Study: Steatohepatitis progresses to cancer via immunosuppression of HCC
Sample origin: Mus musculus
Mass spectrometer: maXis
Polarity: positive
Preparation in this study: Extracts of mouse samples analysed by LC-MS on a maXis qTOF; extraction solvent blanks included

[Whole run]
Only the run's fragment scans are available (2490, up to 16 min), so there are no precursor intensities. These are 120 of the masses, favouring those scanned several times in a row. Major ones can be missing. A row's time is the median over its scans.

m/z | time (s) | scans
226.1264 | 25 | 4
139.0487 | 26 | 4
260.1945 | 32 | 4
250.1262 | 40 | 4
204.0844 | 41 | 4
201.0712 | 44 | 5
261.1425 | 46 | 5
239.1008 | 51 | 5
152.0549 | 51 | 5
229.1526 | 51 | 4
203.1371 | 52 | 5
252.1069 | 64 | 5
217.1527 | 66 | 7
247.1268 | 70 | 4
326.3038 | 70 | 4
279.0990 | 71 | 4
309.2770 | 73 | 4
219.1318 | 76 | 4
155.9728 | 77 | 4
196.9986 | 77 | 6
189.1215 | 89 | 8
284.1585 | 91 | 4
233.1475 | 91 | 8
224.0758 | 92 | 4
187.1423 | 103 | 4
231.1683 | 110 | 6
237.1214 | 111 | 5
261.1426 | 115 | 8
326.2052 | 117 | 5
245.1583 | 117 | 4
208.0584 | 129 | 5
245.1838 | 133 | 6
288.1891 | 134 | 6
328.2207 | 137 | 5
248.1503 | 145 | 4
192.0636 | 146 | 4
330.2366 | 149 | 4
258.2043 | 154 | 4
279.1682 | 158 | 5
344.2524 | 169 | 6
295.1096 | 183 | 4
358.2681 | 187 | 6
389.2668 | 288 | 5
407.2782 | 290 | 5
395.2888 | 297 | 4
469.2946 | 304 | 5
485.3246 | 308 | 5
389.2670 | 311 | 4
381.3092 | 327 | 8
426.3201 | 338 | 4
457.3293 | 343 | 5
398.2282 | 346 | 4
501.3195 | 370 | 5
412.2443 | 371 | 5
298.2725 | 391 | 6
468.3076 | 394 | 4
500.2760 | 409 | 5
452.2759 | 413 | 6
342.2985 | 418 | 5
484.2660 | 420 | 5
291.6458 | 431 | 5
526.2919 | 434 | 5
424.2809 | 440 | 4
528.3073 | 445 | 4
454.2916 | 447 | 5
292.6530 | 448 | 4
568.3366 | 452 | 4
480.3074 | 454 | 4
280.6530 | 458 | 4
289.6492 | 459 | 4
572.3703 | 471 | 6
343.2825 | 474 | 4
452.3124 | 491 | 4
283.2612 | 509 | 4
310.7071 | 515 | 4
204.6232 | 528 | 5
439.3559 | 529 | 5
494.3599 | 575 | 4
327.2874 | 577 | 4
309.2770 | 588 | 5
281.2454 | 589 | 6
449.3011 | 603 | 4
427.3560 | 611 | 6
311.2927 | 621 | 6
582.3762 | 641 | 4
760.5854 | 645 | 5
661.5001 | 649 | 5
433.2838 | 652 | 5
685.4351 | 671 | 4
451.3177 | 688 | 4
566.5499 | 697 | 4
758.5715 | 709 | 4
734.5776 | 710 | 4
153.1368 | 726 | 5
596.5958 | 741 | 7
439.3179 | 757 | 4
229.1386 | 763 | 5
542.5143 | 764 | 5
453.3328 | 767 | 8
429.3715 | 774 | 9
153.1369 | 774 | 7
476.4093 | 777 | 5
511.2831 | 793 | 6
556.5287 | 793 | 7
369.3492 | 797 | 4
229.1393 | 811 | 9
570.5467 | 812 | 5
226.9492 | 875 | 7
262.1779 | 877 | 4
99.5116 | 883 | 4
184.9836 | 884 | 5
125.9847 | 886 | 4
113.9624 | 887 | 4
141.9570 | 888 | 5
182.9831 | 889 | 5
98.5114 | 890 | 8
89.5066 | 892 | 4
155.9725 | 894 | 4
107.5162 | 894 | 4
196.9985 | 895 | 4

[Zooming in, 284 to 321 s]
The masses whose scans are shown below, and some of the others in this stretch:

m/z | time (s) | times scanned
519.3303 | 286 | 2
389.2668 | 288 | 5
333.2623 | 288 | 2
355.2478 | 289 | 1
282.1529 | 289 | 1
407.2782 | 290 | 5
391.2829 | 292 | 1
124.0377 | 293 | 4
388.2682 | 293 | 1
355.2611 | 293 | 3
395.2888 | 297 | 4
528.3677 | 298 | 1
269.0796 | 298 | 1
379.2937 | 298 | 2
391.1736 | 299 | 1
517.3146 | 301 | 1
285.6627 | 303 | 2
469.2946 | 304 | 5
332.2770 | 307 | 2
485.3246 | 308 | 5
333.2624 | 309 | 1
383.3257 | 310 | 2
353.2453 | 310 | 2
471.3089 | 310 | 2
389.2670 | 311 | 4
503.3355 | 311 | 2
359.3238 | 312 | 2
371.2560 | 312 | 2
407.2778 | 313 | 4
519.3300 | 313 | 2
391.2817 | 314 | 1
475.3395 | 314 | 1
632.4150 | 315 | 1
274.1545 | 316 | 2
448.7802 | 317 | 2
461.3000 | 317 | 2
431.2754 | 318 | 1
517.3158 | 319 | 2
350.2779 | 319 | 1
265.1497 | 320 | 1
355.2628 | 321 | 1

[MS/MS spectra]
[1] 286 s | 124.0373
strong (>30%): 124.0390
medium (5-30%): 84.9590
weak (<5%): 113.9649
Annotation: Likely inorganic or metal-containing ion. This scan alone may not settle the call.

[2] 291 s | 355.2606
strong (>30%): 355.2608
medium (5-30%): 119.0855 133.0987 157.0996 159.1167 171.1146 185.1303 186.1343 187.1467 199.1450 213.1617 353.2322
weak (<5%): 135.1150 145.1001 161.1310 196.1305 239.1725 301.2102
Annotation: Tentative composition C24H35O2+. Possibly formed in the source.

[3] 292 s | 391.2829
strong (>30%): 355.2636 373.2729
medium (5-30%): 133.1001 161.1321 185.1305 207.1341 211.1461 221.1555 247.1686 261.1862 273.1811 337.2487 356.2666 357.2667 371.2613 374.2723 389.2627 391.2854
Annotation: [M+H-H2O]+ of C24H40O5; a weak lead is cholic acid, CC(CCC(=O)O)C1CCC2C3C(O)CC4CC(O)CCC4(C)C3CC(O)C12C or something close to it.

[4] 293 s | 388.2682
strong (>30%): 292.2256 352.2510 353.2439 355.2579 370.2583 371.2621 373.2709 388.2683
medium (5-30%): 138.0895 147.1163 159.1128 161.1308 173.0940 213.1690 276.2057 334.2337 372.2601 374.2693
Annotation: Tentative composition C20H38NO6+. This scan alone may not settle the call.
Peak assignments:
- 138.0895 C8H12NO+
- 147.1163 C11H15+
- 161.1308 C12H17+
- 173.0940 C12H13O+
- 276.2057 C18H28O2+•
- 292.2256 C18H30NO2+
- 334.2337 C20H32NO3+ (loss of 3 H2O)
- 370.2583 C20H36NO5+ (loss of H2O)
- 388.2683 C20H38NO6+ precursor

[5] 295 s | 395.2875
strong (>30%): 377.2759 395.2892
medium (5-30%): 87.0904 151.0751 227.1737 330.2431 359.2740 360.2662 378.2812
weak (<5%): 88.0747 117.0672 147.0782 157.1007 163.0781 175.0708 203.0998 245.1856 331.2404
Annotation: Ion C22H39N2O4+, likely [M+H]+ of C22H38N2O4; structure open. This scan alone may not settle the call.
Peak assignments:
- 87.0904 C4H11N2+
- 88.0747 C4H10NO+
- 147.0782 C10H11O+
- 151.0751 C9H11O2+
- 157.1007 C12H13+
- 175.0708 C6H11N2O4+
- 203.0998 C8H15N2O4+ (loss of C14H24)
- 227.1737 C12H23N2O2+ (loss of C10H16O2)
- 245.1856 C12H25N2O3+ (loss of C10H14O)
- 377.2759 C22H37N2O3+ (loss of H2O)
- 395.2892 C22H39N2O4+ precursor

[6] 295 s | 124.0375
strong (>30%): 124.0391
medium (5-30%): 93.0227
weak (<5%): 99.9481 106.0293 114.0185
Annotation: Likely inorganic or metal-containing ion. This scan alone may not settle the call.

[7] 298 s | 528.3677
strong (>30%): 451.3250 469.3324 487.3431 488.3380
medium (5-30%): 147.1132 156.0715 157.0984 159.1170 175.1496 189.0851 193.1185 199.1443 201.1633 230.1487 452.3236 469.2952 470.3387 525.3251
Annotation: Tentative composition C32H50NO5+. This scan alone may not settle the call.

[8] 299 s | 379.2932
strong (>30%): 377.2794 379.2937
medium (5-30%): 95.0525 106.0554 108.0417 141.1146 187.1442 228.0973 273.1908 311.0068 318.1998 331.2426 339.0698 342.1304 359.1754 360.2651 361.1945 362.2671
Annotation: Tentative composition C22H39N2O3+. This scan alone may not settle the call.

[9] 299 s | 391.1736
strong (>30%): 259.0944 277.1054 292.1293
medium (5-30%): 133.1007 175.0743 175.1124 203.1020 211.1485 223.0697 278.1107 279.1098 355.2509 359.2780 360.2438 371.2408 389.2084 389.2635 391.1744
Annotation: Tentative composition C21H27O7+.
Candidates for C21H26O7 [M+H]+, with the chance of each:
- 0.22 Nudaphantin, C=C(C)C(=O)OC1CC2=CC(CC3(C)OC3C3OC(=O)C(=C)C13)OC2OCC
- 0.04 C=C1CC2OC(=O)C(COC)C2C(OC(=O)C(C)=CC)CC2(C)OC1=CC2=O
- 0.74 other
Peak assignments:
- 133.1007 C10H13+
- 175.0743 C11H11O2+
- 259.0944 C15H15O4+ (loss of C6H12O3)
- 277.1054 C15H17O5+ (loss of C6H10O2)
- 292.1293 C16H20O5+•
- 391.1744 C21H27O7+ precursor

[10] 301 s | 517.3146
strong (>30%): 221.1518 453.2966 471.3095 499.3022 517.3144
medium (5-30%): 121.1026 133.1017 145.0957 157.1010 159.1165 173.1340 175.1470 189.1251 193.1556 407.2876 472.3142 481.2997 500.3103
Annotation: Ion C30H45O7+, likely [M+H]+ of C30H44O7; structure open.
Peak assignments:
- 157.1010 C12H13+
- 159.1165 C12H15+
- 175.1470 C13H19+
- 189.1251 C13H17O+
- 221.1518 C14H21O2+
- 453.2966 C29H41O4+ (loss of CH2O2 + H2O)
- 471.3095 C29H43O5+ (loss of CH2O2)
- 499.3022 C30H43O6+ (loss of H2O)
- 500.3103 C30H44O6+•

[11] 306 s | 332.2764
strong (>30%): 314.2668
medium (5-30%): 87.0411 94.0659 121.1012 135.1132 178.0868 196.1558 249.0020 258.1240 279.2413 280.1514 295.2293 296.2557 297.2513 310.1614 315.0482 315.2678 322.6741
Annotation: Tentative composition C18H38NO4+. This scan alone may not settle the call.

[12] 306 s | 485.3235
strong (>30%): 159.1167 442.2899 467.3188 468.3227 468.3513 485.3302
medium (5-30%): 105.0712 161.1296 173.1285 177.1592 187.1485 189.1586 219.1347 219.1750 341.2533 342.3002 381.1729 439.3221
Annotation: Low-mass fragments fit 159.1167 C12H15+.

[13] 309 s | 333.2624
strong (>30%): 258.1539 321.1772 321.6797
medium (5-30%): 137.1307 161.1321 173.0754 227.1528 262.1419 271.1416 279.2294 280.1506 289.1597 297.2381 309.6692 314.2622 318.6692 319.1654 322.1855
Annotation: Tentative composition C18H37O5+. This scan alone may not settle the call. Some main peaks are unassigned, so the spectrum may be mixed.

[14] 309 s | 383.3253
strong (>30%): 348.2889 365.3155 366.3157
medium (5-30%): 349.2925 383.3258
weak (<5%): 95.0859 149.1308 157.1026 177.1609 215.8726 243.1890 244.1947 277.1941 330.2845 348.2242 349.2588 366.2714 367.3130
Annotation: Ion C22H43N2O3+, likely [M+H]+ of C22H42N2O3; structure open.
Peak assignments:
- 348.2889 C22H38NO2+ (loss of H2O + NH3)
- 365.3155 C22H41N2O2+ (loss of H2O)
- 383.3258 C22H43N2O3+ precursor

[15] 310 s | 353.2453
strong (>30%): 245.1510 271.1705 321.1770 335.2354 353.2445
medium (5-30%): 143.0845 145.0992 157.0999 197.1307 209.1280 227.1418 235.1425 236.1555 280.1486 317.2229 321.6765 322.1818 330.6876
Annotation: Tentative composition C24H33O2+.

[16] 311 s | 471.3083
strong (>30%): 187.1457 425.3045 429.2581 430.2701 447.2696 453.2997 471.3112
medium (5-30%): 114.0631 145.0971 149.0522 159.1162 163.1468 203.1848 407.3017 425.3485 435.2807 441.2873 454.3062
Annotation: Losses from the precursor: C3H6 to 429.2581. Low-mass fragments fit 163.1468 C12H19+, 159.1162 C12H15+.

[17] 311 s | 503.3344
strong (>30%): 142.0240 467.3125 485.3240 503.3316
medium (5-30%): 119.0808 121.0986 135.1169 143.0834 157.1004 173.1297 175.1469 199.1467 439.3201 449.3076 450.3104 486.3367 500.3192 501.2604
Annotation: The ion is C30H47O6+.
Peak assignments:
- 142.0240 C6H6O4+•
- 143.0834 C11H11+
- 157.1004 C12H13+
- 175.1469 C13H19+
- 199.1467 C15H19+
- 439.3201 C29H43O3+ (loss of CH2O2 + H2O)
- 450.3104 C30H42O3+•
- 467.3125 C30H43O4+ (loss of 2 H2O)
- 485.3240 C30H45O5+ (loss of H2O)
- 503.3316 C30H47O6+ precursor

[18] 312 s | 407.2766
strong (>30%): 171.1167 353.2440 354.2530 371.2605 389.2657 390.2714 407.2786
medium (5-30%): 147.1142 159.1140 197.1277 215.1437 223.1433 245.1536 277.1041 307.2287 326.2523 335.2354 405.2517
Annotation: The ion is C24H39O5+.

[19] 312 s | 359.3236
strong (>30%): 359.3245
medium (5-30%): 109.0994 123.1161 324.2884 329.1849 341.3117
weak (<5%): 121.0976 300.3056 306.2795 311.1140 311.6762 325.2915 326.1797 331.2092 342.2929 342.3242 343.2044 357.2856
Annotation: Tentative composition C20H43N2O3+. This scan alone may not settle the call.
Candidates for C20H42N2O3 [M+H]+, with the chance of each:
- 0.06 NCCCCNC(=O)CCCCCCCCC(O)CCCCCCO (in silico)
- 0.05 NCCCCNC(=O)CCCCCCCC(O)CCCCCCCO (in silico)
- 0.89 other
Peak assignments:
- 109.0994 C8H13+
- 123.1161 C9H15+
- 324.2884 C20H38NO2+ (loss of H2O + NH3)
- 341.3117 C20H41N2O2+ (loss of H2O)
- 359.3245 C20H43N2O3+ precursor

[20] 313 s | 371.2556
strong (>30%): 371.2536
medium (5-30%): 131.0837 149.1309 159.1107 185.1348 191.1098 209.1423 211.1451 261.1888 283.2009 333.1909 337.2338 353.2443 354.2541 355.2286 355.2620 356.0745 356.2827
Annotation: Losses from the precursor: H2O to 353.2443. Low-mass fragments fit 149.1309 C11H17+.

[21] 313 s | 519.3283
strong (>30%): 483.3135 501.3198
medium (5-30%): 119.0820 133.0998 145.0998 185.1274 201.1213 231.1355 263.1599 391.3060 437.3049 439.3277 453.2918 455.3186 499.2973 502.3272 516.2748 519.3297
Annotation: Tentative composition C30H47O7+.

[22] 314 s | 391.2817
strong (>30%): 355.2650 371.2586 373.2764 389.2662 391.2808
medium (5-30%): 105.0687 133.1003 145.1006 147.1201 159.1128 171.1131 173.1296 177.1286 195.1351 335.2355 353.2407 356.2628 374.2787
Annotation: The ion is C24H39O4+. This scan alone may not settle the call.

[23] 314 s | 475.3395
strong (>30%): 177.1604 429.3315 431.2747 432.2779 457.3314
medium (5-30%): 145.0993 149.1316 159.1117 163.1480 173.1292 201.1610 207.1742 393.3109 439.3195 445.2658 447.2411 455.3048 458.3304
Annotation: The ion is C29H47O5+. This scan alone may not settle the call.

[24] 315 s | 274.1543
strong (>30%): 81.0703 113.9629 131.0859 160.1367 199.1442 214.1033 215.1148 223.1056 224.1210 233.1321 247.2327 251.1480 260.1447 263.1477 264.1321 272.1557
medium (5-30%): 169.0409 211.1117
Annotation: Low-mass fragments fit 81.0703 C6H9+.

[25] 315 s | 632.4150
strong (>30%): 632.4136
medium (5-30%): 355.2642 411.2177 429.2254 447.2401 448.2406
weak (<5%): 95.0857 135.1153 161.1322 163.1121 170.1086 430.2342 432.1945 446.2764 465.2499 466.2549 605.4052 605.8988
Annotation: Tentative composition C36H58NO8+. This scan alone may not settle the call.

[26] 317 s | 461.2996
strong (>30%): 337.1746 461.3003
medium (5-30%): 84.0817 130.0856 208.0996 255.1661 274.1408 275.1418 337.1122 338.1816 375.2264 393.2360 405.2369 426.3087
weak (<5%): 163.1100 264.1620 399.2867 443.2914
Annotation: Losses from the precursor: C4H8 to 405.2369, C5H8 to 393.2360.

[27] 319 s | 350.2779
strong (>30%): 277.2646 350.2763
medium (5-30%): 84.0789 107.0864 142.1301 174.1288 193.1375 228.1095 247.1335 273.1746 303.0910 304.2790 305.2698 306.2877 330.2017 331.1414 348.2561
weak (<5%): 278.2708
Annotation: The ion is C20H36N3O2+. This scan alone may not settle the call.

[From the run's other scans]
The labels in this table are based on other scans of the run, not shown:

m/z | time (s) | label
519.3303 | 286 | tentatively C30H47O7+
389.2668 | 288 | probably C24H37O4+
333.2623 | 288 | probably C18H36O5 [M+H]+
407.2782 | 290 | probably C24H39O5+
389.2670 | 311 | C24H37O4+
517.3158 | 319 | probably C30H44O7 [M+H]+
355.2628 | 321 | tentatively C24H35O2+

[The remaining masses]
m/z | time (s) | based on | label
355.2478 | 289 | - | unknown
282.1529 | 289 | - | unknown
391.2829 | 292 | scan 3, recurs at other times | tentatively cholic acid or an isomer, C24H40O5 [M+H-H2O]+ (perhaps background, or a peak's tail)
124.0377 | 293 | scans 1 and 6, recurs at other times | probably an inorganic or metal-containing ion (perhaps background, or a peak's tail)
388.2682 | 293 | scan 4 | tentatively C20H38NO6+
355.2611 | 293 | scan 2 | tentatively C24H35O2+
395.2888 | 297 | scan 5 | probably C22H38N2O4 [M+H]+
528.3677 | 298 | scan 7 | tentatively C32H50NO5+
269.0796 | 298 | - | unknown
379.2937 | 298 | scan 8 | tentatively C22H39N2O3+
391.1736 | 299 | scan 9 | tentatively C21H27O7+
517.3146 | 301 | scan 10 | probably C30H44O7 [M+H]+
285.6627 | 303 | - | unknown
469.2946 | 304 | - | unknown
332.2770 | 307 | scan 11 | tentatively C18H38NO4+
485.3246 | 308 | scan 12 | unknown
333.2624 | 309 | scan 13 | tentatively C18H37O5+ (the spectrum may be mixed)
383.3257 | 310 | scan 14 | probably C22H42N2O3 [M+H]+
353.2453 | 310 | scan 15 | tentatively C24H33O2+
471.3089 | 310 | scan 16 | unknown
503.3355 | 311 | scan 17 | C30H47O6+
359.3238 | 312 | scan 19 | tentatively C20H43N2O3+
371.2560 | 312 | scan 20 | unknown
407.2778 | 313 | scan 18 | probably C24H39O5+
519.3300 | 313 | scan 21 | tentatively C30H47O7+
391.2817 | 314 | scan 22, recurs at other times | probably C24H39O4+ (perhaps background, or a peak's tail)
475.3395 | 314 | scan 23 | probably C29H47O5+
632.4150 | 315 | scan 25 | tentatively C36H58NO8+
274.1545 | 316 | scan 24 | unknown
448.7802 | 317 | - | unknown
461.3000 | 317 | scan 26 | unknown
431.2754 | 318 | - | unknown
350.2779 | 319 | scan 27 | probably C20H36N3O2+
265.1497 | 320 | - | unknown